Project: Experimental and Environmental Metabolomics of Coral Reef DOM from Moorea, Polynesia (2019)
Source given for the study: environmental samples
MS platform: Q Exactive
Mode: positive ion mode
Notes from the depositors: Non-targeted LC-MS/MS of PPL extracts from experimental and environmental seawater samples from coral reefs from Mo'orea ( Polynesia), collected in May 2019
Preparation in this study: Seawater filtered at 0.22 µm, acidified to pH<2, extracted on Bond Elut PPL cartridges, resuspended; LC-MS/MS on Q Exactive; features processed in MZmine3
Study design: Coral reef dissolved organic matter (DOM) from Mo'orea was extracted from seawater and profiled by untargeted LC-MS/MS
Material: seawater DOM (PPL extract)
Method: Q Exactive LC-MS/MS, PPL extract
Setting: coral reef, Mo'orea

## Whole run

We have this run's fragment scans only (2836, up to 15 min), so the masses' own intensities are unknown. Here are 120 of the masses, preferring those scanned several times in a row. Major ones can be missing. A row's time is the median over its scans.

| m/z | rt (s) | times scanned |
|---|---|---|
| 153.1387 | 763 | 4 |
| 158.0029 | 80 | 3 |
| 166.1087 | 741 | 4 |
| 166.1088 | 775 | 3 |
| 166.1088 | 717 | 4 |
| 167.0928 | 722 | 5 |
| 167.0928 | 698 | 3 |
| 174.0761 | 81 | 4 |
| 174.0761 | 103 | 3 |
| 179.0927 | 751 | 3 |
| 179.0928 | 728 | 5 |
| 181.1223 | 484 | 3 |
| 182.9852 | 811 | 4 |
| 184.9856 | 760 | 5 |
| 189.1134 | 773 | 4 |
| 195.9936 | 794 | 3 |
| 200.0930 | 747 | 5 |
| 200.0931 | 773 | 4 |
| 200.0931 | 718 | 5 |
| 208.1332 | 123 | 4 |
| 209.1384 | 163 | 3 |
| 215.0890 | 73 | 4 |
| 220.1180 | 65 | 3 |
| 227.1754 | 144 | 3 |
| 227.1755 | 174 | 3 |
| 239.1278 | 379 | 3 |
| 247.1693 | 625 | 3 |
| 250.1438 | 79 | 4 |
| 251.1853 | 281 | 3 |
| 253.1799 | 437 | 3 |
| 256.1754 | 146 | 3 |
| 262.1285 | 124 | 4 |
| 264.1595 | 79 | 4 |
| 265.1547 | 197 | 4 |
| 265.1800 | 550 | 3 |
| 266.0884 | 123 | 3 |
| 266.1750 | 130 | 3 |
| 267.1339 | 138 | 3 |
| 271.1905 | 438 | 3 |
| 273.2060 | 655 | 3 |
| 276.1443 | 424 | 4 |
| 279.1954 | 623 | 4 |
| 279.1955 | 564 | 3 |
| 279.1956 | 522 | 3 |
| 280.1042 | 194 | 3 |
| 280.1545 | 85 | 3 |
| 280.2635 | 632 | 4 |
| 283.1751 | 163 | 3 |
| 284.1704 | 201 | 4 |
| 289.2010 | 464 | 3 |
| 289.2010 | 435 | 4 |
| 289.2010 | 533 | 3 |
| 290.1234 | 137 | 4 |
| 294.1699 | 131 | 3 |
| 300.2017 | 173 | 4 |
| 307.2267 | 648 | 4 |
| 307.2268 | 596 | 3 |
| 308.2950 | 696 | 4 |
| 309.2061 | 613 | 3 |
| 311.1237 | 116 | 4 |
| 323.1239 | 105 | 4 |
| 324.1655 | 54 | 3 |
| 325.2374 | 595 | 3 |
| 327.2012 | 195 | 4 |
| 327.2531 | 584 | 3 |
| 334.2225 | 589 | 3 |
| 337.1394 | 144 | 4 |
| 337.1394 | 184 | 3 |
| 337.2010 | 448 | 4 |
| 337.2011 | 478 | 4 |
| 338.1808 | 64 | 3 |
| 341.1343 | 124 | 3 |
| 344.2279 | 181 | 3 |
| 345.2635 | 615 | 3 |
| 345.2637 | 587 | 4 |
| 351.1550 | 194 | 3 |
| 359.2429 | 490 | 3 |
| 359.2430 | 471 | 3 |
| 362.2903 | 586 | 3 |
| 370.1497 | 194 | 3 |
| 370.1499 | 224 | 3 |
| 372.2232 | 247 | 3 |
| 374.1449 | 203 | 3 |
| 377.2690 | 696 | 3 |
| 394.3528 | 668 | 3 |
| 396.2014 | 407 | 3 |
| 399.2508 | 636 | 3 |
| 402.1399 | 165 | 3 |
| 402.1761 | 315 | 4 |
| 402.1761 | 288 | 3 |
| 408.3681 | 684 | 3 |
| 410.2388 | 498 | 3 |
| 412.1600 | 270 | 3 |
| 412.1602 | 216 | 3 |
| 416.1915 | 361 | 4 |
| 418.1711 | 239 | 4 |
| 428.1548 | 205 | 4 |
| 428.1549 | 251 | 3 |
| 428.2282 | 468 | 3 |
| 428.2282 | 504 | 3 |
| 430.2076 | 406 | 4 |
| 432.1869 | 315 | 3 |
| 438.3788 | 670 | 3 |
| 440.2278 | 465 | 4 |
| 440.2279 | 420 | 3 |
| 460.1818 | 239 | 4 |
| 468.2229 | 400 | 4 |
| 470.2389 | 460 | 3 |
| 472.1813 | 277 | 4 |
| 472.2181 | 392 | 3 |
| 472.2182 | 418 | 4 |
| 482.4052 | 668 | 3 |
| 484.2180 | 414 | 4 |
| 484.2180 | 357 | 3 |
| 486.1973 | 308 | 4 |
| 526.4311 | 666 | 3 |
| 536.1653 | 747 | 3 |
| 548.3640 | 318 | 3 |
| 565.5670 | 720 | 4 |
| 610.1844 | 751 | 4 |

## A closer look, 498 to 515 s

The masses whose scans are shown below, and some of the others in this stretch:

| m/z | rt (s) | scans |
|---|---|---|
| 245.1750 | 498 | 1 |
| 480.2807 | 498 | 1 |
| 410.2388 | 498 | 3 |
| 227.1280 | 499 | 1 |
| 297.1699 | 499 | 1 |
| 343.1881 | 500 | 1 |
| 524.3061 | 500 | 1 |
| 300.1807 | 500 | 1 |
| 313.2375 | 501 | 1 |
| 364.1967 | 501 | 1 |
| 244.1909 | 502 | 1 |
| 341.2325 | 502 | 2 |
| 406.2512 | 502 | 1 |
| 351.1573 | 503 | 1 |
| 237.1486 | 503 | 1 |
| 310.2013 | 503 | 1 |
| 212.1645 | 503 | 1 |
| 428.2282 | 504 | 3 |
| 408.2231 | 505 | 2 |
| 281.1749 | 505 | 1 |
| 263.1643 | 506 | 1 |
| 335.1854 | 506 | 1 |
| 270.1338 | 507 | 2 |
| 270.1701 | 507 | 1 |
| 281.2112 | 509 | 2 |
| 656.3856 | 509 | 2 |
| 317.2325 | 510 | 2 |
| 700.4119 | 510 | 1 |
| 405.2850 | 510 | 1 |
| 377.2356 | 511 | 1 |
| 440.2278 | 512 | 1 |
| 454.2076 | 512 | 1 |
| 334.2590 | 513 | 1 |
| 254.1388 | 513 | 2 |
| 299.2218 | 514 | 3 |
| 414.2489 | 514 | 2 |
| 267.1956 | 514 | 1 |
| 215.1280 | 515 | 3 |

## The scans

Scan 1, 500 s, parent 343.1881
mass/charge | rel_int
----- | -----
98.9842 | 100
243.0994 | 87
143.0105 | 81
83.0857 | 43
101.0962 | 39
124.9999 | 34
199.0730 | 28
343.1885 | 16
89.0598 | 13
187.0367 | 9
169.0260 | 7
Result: [M+H]+ of C14H31O7P; best candidate, uncertain: bis(2-butoxyethyl) 2-hydroxyethyl phosphate, CCCCOCCOP(=O)(OCCO)OCCOCCCC.
Peak assignments: 83.0857 = C6H11+ | 89.0598 = C4H9O2+ | 98.9842 = H4O4P+ | 101.0962 = C6H13O+ | 124.9999 = C2H6O4P+ | 143.0105 = C2H8O5P+ | 169.0260 = C4H10O5P+ | 187.0367 = C4H12O6P+ | 199.0730 = C6H16O5P+ | 243.0994 = C8H20O6P+ | 343.1885 = precursor
Chance of each structure for C14H31O7P [M+H]+: bis(2-butoxyethyl) 2-hydroxyethyl phosphate, CCCCOCCOP(=O)(OCCO)OCCOCCCC 0.63 | CCCCOCCOCCOP(=O)(O)OCCOCCCC (in silico) 0.05 | not listed 0.32

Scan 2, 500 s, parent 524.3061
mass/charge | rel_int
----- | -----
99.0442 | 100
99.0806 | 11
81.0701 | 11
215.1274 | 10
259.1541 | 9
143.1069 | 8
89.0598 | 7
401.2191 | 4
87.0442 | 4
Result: Ion C24H46NO11+, likely [M+NH4]+ of C24H42O11; structure open.
Peak assignments: 81.0701 = C6H9+ | 87.0442 = C4H7O2+ | 89.0598 = C4H9O2+ | 99.0442 = C5H7O2+ | 99.0806 = C6H11O+ | 143.1069 = C8H15O2+ | 215.1274 = C11H19O4+ | 259.1541 = C13H23O5+

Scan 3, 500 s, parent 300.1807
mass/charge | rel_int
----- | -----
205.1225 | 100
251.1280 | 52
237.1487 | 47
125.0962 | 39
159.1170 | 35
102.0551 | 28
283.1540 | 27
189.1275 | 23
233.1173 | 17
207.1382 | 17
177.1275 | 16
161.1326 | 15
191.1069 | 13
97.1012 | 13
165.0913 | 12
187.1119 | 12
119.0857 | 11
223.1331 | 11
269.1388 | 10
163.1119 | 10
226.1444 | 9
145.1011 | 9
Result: Ion formula C15H26NO5+; adduct and structure open.
Peak assignments: 97.1012 = C7H13+ | 119.0857 = C9H11+ | 125.0962 = C8H13O+ | 145.1011 = C11H13+ | 159.1170 = C12H15+ | 161.1326 = C12H17+ | 163.1119 = C11H15O+ | 165.0913 = C10H13O2+ | 177.1275 = C12H17O+ | 187.1119 = C13H15O+ | 189.1275 = C13H17O+ | 191.1069 = C12H15O2+ | 205.1225 = C13H17O2+ | 207.1382 = C13H19O2+ loss of C2H7NO3 | 223.1331 = C13H19O3+ loss of C2H7NO2 | 226.1444 = C12H20NO3+ loss of C3H6O2 | 233.1173 = C14H17O3+ | 237.1487 = C14H21O3+ loss of CH5NO2 | 251.1280 = C14H19O4+ | 269.1388 = C14H21O5+ loss of CH5N | 283.1540 = C15H23O5+ loss of NH3

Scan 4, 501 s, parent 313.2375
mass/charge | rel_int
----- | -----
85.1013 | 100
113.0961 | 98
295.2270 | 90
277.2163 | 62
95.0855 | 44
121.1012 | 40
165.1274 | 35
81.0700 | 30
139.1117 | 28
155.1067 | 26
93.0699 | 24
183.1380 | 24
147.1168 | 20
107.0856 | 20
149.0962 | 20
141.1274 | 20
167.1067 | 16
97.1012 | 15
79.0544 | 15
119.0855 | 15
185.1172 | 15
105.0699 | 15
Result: Ion formula C18H33O4+; adduct and structure open.
Peak assignments: 79.0544 = C6H7+ | 81.0700 = C6H9+ | 85.1013 = C6H13+ | 93.0699 = C7H9+ | 95.0855 = C7H11+ | 97.1012 = C7H13+ | 105.0699 = C8H9+ | 107.0856 = C8H11+ | 113.0961 = C7H13O+ | 119.0855 = C9H11+ | 121.1012 = C9H13+ | 139.1117 = C9H15O+ | 141.1274 = C9H17O+ | 147.1168 = C11H15+ | 149.0962 = C10H13O+ | 155.1067 = C9H15O2+ | 165.1274 = C11H17O+ | 167.1067 = C10H15O2+ | 183.1380 = C11H19O2+ | 185.1172 = C10H17O3+ | 277.2163 = C18H29O2+ loss of 2 H2O | 295.2270 = C18H31O3+ loss of H2O
Chance of each structure for C18H32O4 [M+H]+: 10,12-dioxooctadecanoic acid, CCCCCCC(=O)CC(=O)CCCCCCCCC(=O)O 0.13 | not listed 0.87

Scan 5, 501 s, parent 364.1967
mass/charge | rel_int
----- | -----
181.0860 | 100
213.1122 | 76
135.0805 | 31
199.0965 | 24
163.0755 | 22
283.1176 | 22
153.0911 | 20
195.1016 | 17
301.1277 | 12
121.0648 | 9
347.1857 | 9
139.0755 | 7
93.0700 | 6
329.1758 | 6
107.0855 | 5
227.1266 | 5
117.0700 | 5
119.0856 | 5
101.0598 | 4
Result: Ion C16H30NO8+, likely [M+NH4]+ of C16H26O8; structure open.
Peak assignments: 93.0700 = C7H9+ | 101.0598 = C5H9O2+ | 107.0855 = C8H11+ | 117.0700 = C9H9+ | 119.0856 = C9H11+ | 121.0648 = C8H9O+ | 135.0805 = C9H11O+ | 139.0755 = C8H11O2+ | 153.0911 = C9H13O2+ | 163.0755 = C10H11O2+ | 181.0860 = C10H13O3+ | 195.1016 = C11H15O3+ | 199.0965 = C10H15O4+ | 213.1122 = C11H17O4+ | 283.1176 = C14H19O6+ | 301.1277 = C14H21O7+

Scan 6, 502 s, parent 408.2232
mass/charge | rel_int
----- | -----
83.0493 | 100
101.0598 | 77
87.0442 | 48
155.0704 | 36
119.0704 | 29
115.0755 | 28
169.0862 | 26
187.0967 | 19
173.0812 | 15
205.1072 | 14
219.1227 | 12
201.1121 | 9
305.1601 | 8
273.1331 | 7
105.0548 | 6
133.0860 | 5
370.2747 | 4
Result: Ion C18H34NO9+, likely [M+NH4]+ of C18H30O9; structure open. Class: Carboxylic acids and derivatives.
Peak assignments: 83.0493 = C5H7O+ | 87.0442 = C4H7O2+ | 101.0598 = C5H9O2+ | 105.0548 = C4H9O3+ | 115.0755 = C6H11O2+ | 119.0704 = C5H11O3+ | 133.0860 = C6H13O3+ | 155.0704 = C8H11O3+ | 169.0862 = C9H13O3+ | 173.0812 = C8H13O4+ | 187.0967 = C9H15O4+ | 201.1121 = C10H17O4+ | 205.1072 = C9H17O5+ | 219.1227 = C10H19O5+ | 273.1331 = C13H21O6+ | 305.1601 = C14H25O7+

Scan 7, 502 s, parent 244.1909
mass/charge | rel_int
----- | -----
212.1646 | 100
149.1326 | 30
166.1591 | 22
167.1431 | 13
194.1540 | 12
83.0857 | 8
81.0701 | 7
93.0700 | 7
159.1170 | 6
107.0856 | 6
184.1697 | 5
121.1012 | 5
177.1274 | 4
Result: Ion C13H26NO3+, likely [M+H]+ of C13H25NO3; structure open. Class: Fatty Acyls.
Peak assignments: 81.0701 = C6H9+ | 83.0857 = C6H11+ | 93.0700 = C7H9+ | 107.0856 = C8H11+ | 121.1012 = C9H13+ | 149.1326 = C11H17+ | 159.1170 = C12H15+ | 166.1591 = C11H20N+ loss of C2H6O3 | 167.1431 = C11H19O+ loss of C2H7NO2 | 177.1274 = C12H17O+ | 184.1697 = C11H22NO+ loss of C2H4O2 | 194.1540 = C12H20NO+ | 212.1646 = C12H22NO2+ loss of CH4O

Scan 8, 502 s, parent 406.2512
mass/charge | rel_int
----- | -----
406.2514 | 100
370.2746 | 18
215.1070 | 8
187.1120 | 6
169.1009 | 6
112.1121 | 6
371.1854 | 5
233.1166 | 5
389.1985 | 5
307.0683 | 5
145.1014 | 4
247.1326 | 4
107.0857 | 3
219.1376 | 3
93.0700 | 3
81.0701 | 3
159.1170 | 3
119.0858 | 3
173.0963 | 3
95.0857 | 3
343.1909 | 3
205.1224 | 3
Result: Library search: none. No formula scored well. Mass differences fit HCl to 370.2746. By mass alone: 169.1009 C13H13+, 159.1170 C12H15+, 145.1014 C11H13+, 119.0858 C9H11+, 112.1121 C7H14N+, 107.0857 C8H11+, 95.0857 C7H11+, 93.0700 C7H9+, 81.0701 C6H9+.

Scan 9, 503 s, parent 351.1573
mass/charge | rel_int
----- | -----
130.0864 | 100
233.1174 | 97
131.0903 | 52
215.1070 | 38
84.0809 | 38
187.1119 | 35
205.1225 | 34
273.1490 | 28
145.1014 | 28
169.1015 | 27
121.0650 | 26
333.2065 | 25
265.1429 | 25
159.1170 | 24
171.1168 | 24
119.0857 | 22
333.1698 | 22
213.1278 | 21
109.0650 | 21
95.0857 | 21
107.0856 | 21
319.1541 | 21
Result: Reads as calcium adduct ion (CaC13H29NO7+).

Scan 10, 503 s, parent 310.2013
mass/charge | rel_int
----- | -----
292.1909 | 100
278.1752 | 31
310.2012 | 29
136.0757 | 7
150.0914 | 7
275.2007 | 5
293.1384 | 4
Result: Ion formula C17H28NO4+; adduct and structure open.
Peak assignments: 136.0757 = C8H10NO+ | 150.0914 = C9H12NO+ | 278.1752 = C16H24NO3+ loss of CH4O | 292.1909 = C17H26NO3+ loss of H2O | 310.2012 = precursor

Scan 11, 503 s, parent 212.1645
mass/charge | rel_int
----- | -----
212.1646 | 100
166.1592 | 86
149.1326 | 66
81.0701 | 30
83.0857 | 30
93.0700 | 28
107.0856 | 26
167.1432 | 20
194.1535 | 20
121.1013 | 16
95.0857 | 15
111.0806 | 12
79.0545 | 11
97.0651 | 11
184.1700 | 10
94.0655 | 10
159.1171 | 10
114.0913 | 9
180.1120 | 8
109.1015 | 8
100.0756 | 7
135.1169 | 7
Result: Ion formula C12H22NO2+; adduct and structure open.
Peak assignments: 79.0545 = C6H7+ | 81.0701 = C6H9+ | 83.0857 = C6H11+ | 93.0700 = C7H9+ | 94.0655 = C6H8N+ | 95.0857 = C7H11+ | 97.0651 = C6H9O+ | 100.0756 = C5H10NO+ | 107.0856 = C8H11+ | 109.1015 = C8H13+ | 111.0806 = C7H11O+ | 114.0913 = C6H12NO+ loss of C6H10O | 121.1013 = C9H13+ loss of C3H9NO2 | 135.1169 = C10H15+ loss of C2H7NO2 | 149.1326 = C11H17+ loss of CH5NO2 | 159.1171 = C12H15+ loss of 2 H2O + NH3 | 166.1592 = C11H20N+ loss of CH2O2 | 167.1432 = C11H19O+ loss of CH3NO | 184.1700 = C11H22NO+ loss of CO | 194.1535 = C12H20NO+ loss of H2O | 212.1646 = precursor

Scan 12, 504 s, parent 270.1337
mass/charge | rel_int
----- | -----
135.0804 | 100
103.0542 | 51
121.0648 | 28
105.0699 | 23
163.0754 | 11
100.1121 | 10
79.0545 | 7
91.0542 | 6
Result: Ion formula C13H20NO5+; adduct and structure open.
Peak assignments: 79.0545 = C6H7+ | 91.0542 = C7H7+ | 100.1121 = C6H14N+ | 103.0542 = C8H7+ | 105.0699 = C8H9+ | 121.0648 = C8H9O+ | 135.0804 = C9H11O+ | 163.0754 = C10H11O2+

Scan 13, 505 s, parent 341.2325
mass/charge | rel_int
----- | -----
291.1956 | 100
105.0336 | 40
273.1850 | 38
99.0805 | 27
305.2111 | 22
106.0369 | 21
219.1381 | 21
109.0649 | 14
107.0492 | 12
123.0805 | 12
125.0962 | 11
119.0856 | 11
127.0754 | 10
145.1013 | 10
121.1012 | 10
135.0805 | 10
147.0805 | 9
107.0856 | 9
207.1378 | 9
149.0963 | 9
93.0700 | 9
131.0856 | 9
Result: Ion C19H33O5+, likely [M+H]+ of C19H32O5; structure open.
Peak assignments: 93.0700 = C7H9+ | 99.0805 = C6H11O+ | 105.0336 = C7H5O+ | 107.0492 = C7H7O+ | 107.0856 = C8H11+ | 109.0649 = C7H9O+ | 119.0856 = C9H11+ | 121.1012 = C9H13+ | 123.0805 = C8H11O+ | 125.0962 = C8H13O+ | 127.0754 = C7H11O2+ | 131.0856 = C10H11+ | 135.0805 = C9H11O+ | 145.1013 = C11H13+ | 147.0805 = C10H11O+ | 149.0963 = C10H13O+ | 207.1378 = C13H19O2+ | 273.1850 = C18H25O2+ | 291.1956 = C18H27O3+ | 305.2111 = C19H29O3+ loss of 2 H2O

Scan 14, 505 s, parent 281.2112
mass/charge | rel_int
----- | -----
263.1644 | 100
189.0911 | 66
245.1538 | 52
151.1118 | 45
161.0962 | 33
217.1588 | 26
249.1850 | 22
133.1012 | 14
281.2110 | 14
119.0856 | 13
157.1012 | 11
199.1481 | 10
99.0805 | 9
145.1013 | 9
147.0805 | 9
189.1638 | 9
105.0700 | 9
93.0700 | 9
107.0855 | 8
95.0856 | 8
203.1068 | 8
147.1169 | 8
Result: Best ion formula, uncertain: C17H29O3+. Some main peaks are unassigned, so the spectrum may be mixed.

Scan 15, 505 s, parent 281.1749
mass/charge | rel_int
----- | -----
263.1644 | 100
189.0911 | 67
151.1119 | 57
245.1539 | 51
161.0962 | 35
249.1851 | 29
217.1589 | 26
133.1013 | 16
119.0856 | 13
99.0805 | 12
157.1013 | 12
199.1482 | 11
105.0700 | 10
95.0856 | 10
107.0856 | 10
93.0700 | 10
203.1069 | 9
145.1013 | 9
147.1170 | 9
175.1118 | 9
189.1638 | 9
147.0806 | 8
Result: Ion formula C16H25O4+; adduct and structure open.
Peak assignments: 93.0700 = C7H9+ | 95.0856 = C7H11+ | 99.0805 = C6H11O+ | 105.0700 = C8H9+ | 107.0856 = C8H11+ | 119.0856 = C9H11+ | 133.1013 = C10H13+ | 145.1013 = C11H13+ | 147.0806 = C10H11O+ | 147.1170 = C11H15+ | 151.1119 = C10H15O+ | 161.0962 = C11H13O+ | 175.1118 = C12H15O+ | 189.1638 = C14H21+ loss of C2H4O4 | 199.1482 = C15H19+ | 203.1069 = C13H15O2+ | 217.1589 = C15H21O+ loss of CH2O2 + H2O | 245.1539 = C16H21O2+ loss of 2 H2O | 263.1644 = C16H23O3+ loss of H2O

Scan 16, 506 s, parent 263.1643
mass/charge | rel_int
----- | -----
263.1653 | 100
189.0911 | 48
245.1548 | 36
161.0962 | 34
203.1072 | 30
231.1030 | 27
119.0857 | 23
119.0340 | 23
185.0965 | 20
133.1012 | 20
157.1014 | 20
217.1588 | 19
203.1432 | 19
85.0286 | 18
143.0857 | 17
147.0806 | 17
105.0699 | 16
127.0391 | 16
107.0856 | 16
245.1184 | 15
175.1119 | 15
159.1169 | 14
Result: Ion formula C16H23O3+; adduct and structure open.
Peak assignments: 85.0286 = C4H5O2+ | 105.0699 = C8H9+ | 107.0856 = C8H11+ | 119.0857 = C9H11+ | 127.0391 = C6H7O3+ | 133.1012 = C10H13+ | 143.0857 = C11H11+ | 147.0806 = C10H11O+ | 157.1014 = C12H13+ | 159.1169 = C12H15+ | 161.0962 = C11H13O+ | 175.1119 = C12H15O+ loss of C4H8O2 | 185.0965 = C13H13O+ | 189.0911 = C12H13O2+ loss of C4H10O | 203.1072 = C13H15O2+ loss of C3H8O | 203.1432 = C14H19O+ loss of C2H4O2 | 217.1588 = C15H21O+ loss of CH2O2 | 245.1548 = C16H21O2+ loss of H2O | 263.1653 = precursor

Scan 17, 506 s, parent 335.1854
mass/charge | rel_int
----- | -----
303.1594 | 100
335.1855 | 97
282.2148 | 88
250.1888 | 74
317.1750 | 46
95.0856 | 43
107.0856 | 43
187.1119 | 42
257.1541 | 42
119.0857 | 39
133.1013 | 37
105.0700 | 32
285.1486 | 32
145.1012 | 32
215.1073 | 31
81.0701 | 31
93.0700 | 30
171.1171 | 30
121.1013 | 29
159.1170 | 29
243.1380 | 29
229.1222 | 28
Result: Ion C19H27O5+, likely [M+H]+ of C19H26O5; structure open.
Peak assignments: 81.0701 = C6H9+ | 93.0700 = C7H9+ | 95.0856 = C7H11+ | 105.0700 = C8H9+ | 107.0856 = C8H11+ | 119.0857 = C9H11+ | 121.1013 = C9H13+ | 133.1013 = C10H13+ | 145.1012 = C11H13+ | 159.1170 = C12H15+ | 171.1171 = C13H15+ | 187.1119 = C13H15O+ | 215.1073 = C14H15O2+ | 229.1222 = C15H17O2+ | 243.1380 = C16H19O2+ loss of C3H8O3 | 257.1541 = C17H21O2+ loss of C2H6O3 | 285.1486 = C18H21O3+ | 303.1594 = C18H23O4+ loss of CH4O | 317.1750 = C19H25O4+ loss of H2O | 335.1855 = precursor

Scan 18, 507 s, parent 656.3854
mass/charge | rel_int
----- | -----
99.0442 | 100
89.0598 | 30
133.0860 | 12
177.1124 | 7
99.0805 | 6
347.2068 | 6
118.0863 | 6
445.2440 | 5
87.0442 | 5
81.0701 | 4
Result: Ion C30H58NO14+, likely [M+NH4]+ of C30H54O14; structure open. Class: Carboxylic acids and derivatives.
Peak assignments: 81.0701 = C6H9+ | 87.0442 = C4H7O2+ | 89.0598 = C4H9O2+ | 99.0442 = C5H7O2+ | 99.0805 = C6H11O+ | 133.0860 = C6H13O3+ | 177.1124 = C8H17O4+ | 347.2068 = C17H31O7+

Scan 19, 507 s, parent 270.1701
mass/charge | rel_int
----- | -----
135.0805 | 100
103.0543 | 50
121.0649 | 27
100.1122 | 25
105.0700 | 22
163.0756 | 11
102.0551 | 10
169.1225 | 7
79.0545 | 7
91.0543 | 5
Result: Ion formula C14H24NO4+; adduct and structure open.
Peak assignments: 79.0545 = C6H7+ | 91.0543 = C7H7+ | 100.1122 = C6H14N+ | 102.0551 = C4H8NO2+ | 103.0543 = C8H7+ | 105.0700 = C8H9+ | 121.0649 = C8H9O+ | 135.0805 = C9H11O+ | 169.1225 = C10H17O2+

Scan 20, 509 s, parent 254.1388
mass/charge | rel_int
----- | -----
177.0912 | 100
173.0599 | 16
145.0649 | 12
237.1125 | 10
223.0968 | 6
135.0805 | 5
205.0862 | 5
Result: Ion formula C13H20NO4+; adduct and structure open.
Peak assignments: 135.0805 = C9H11O+ | 145.0649 = C10H9O+ | 173.0599 = C11H9O2+ | 177.0912 = C11H13O2+ loss of C2H7NO2 | 205.0862 = C12H13O3+ | 223.0968 = C12H15O4+ loss of CH5N | 237.1125 = C13H17O4+ loss of NH3

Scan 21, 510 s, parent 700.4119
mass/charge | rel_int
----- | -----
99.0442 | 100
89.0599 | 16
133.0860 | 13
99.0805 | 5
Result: Ion C32H62NO15+, likely [M+NH4]+ of C32H58O15; structure open.
Peak assignments: 89.0599 = C4H9O2+ | 99.0442 = C5H7O2+ | 99.0805 = C6H11O+ | 133.0860 = C6H13O3+

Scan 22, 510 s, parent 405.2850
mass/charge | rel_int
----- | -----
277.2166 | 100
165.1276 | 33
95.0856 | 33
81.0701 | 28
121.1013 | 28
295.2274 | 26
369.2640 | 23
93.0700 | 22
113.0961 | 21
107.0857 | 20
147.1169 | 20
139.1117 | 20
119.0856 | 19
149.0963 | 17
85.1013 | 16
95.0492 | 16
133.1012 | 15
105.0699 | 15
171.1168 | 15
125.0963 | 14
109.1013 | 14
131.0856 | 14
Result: A weak lead: MG 18:1;O3, C21H40O7, [M+H]+.
Peak assignments: 81.0701 = C6H9+ | 85.1013 = C6H13+ | 93.0700 = C7H9+ | 95.0492 = C6H7O+ | 95.0856 = C7H11+ | 105.0699 = C8H9+ | 107.0857 = C8H11+ | 109.1013 = C8H13+ | 113.0961 = C7H13O+ | 119.0856 = C9H11+ | 121.1013 = C9H13+ | 125.0963 = C8H13O+ | 131.0856 = C10H11+ | 133.1012 = C10H13+ | 139.1117 = C9H15O+ | 147.1169 = C11H15+ | 149.0963 = C10H13O+ | 165.1276 = C11H17O+ | 171.1168 = C13H15+ | 277.2166 = C18H29O2+ | 295.2274 = C18H31O3+ | 369.2640 = C21H37O5+ loss of 2 H2O

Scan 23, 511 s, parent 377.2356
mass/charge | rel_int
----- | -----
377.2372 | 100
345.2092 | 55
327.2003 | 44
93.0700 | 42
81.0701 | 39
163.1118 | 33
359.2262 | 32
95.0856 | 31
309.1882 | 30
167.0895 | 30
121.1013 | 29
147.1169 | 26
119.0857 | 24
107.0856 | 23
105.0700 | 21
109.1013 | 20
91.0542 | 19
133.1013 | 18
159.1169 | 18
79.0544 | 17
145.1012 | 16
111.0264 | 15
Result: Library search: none. No formula scored well. Mass differences fit H2O to 359.2262, CH4O to 345.2092. By mass alone: 163.1118 C11H15O+, 159.1169 C12H15+, 147.1169 C11H15+, 145.1012 C11H13+, 133.1013 C10H13+, 121.1013 C9H13+, 119.0857 C9H11+, 109.1013 C8H13+, 107.0856 C8H11+, 105.0700 C8H9+, 95.0856 C7H11+, 93.0700 C7H9+, 91.0542 C7H7+, 81.0701 C6H9+, 79.0544 C6H7+.

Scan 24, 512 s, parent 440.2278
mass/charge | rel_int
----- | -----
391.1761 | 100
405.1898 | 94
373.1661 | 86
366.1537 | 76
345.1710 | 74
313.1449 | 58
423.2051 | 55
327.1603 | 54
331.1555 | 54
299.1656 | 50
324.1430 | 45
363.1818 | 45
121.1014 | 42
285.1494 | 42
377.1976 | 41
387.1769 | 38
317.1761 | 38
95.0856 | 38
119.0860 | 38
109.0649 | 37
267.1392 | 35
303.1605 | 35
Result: Ion formula C22H34NO8+; adduct and structure open.

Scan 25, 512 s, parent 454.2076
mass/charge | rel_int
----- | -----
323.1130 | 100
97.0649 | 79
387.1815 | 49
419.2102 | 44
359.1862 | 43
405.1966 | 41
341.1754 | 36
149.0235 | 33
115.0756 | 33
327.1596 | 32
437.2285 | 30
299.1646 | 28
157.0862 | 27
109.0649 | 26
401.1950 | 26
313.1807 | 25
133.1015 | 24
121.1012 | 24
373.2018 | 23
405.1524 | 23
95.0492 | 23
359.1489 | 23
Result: Ion C22H32NO9+, likely [M+NH4]+ of C22H28O9; structure open. This scan alone may not settle the call.
Peak assignments: 95.0492 = C6H7O+ | 97.0649 = C6H9O+ | 109.0649 = C7H9O+ | 115.0756 = C6H11O2+ | 121.1012 = C9H13+ | 133.1015 = C10H13+ | 149.0235 = C8H5O3+ | 157.0862 = C8H13O3+ | 299.1646 = C19H23O3+ | 313.1807 = C20H25O3+ | 323.1130 = C16H19O7+ | 327.1596 = C20H23O4+ | 341.1754 = C21H25O4+ | 359.1489 = C20H23O6+ | 359.1862 = C21H27O5+ loss of CH5NO4

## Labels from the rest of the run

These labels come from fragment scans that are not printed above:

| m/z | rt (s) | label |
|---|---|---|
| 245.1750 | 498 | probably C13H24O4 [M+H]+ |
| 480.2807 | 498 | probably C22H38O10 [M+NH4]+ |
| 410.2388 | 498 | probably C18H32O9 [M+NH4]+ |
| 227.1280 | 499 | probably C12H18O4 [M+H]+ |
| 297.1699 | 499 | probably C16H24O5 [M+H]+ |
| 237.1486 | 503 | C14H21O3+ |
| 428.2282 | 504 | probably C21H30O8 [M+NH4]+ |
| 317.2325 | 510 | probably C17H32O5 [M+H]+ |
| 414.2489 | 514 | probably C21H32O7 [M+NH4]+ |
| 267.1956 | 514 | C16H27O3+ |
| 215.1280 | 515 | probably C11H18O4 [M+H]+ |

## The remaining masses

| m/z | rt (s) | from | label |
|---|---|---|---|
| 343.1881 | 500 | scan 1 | tentatively bis(2-butoxyethyl) 2-hydroxyethyl phosphate, C14H31O7P [M+H]+, usually a lab contaminant |
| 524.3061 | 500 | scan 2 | probably C24H42O11 [M+NH4]+ |
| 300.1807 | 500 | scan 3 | C15H26NO5+ |
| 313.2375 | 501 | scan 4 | C18H33O4+ |
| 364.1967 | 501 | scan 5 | probably C16H26O8 [M+NH4]+ |
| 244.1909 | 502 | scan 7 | probably C13H25NO3 [M+H]+ |
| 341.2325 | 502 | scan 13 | probably C19H32O5 [M+H]+ |
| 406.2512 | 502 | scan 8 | not assigned |
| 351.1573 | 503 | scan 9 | probably a calcium adduct ion |
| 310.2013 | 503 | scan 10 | C17H28NO4+ |
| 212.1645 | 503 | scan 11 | C12H22NO2+ |
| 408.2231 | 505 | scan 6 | probably C18H30O9 [M+NH4]+ |
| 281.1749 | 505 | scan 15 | C16H25O4+ |
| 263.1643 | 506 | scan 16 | C16H23O3+ |
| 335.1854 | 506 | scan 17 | probably C19H26O5 [M+H]+ |
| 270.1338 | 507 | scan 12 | C13H20NO5+ |
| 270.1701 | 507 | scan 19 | C14H24NO4+ |
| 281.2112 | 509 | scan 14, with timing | probably [M+H-2H2O]+ of the molecule that gives 317.2325 (C17H32O5) |
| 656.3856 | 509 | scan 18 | probably C30H54O14 [M+NH4]+ |
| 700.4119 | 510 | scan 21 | probably C32H58O15 [M+NH4]+ |
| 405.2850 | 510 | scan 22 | tentatively MG 18:1;O3, C21H40O7 [M+H]+ |
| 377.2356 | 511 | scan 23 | not assigned |
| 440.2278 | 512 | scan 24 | probably C22H34NO8+ |
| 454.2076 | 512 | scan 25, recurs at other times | probably C22H28O9 [M+NH4]+ (perhaps background, or a peak's tail) |
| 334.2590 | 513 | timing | probably [M+NH4]+ of the molecule that gives 317.2325 (C17H32O5) |
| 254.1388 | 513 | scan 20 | C13H20NO4+ |
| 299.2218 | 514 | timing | probably [M+H-H2O]+ of the molecule that gives 317.2325 (C17H32O5) |

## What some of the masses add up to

- At 510 s, 4 masses probably come from one molecule, C17H32O5: 317.2325 [M+H]+, 334.2590 [M+NH4]+, 299.2218 [M+H-H2O]+ and 281.2112 [M+H-2H2O]+.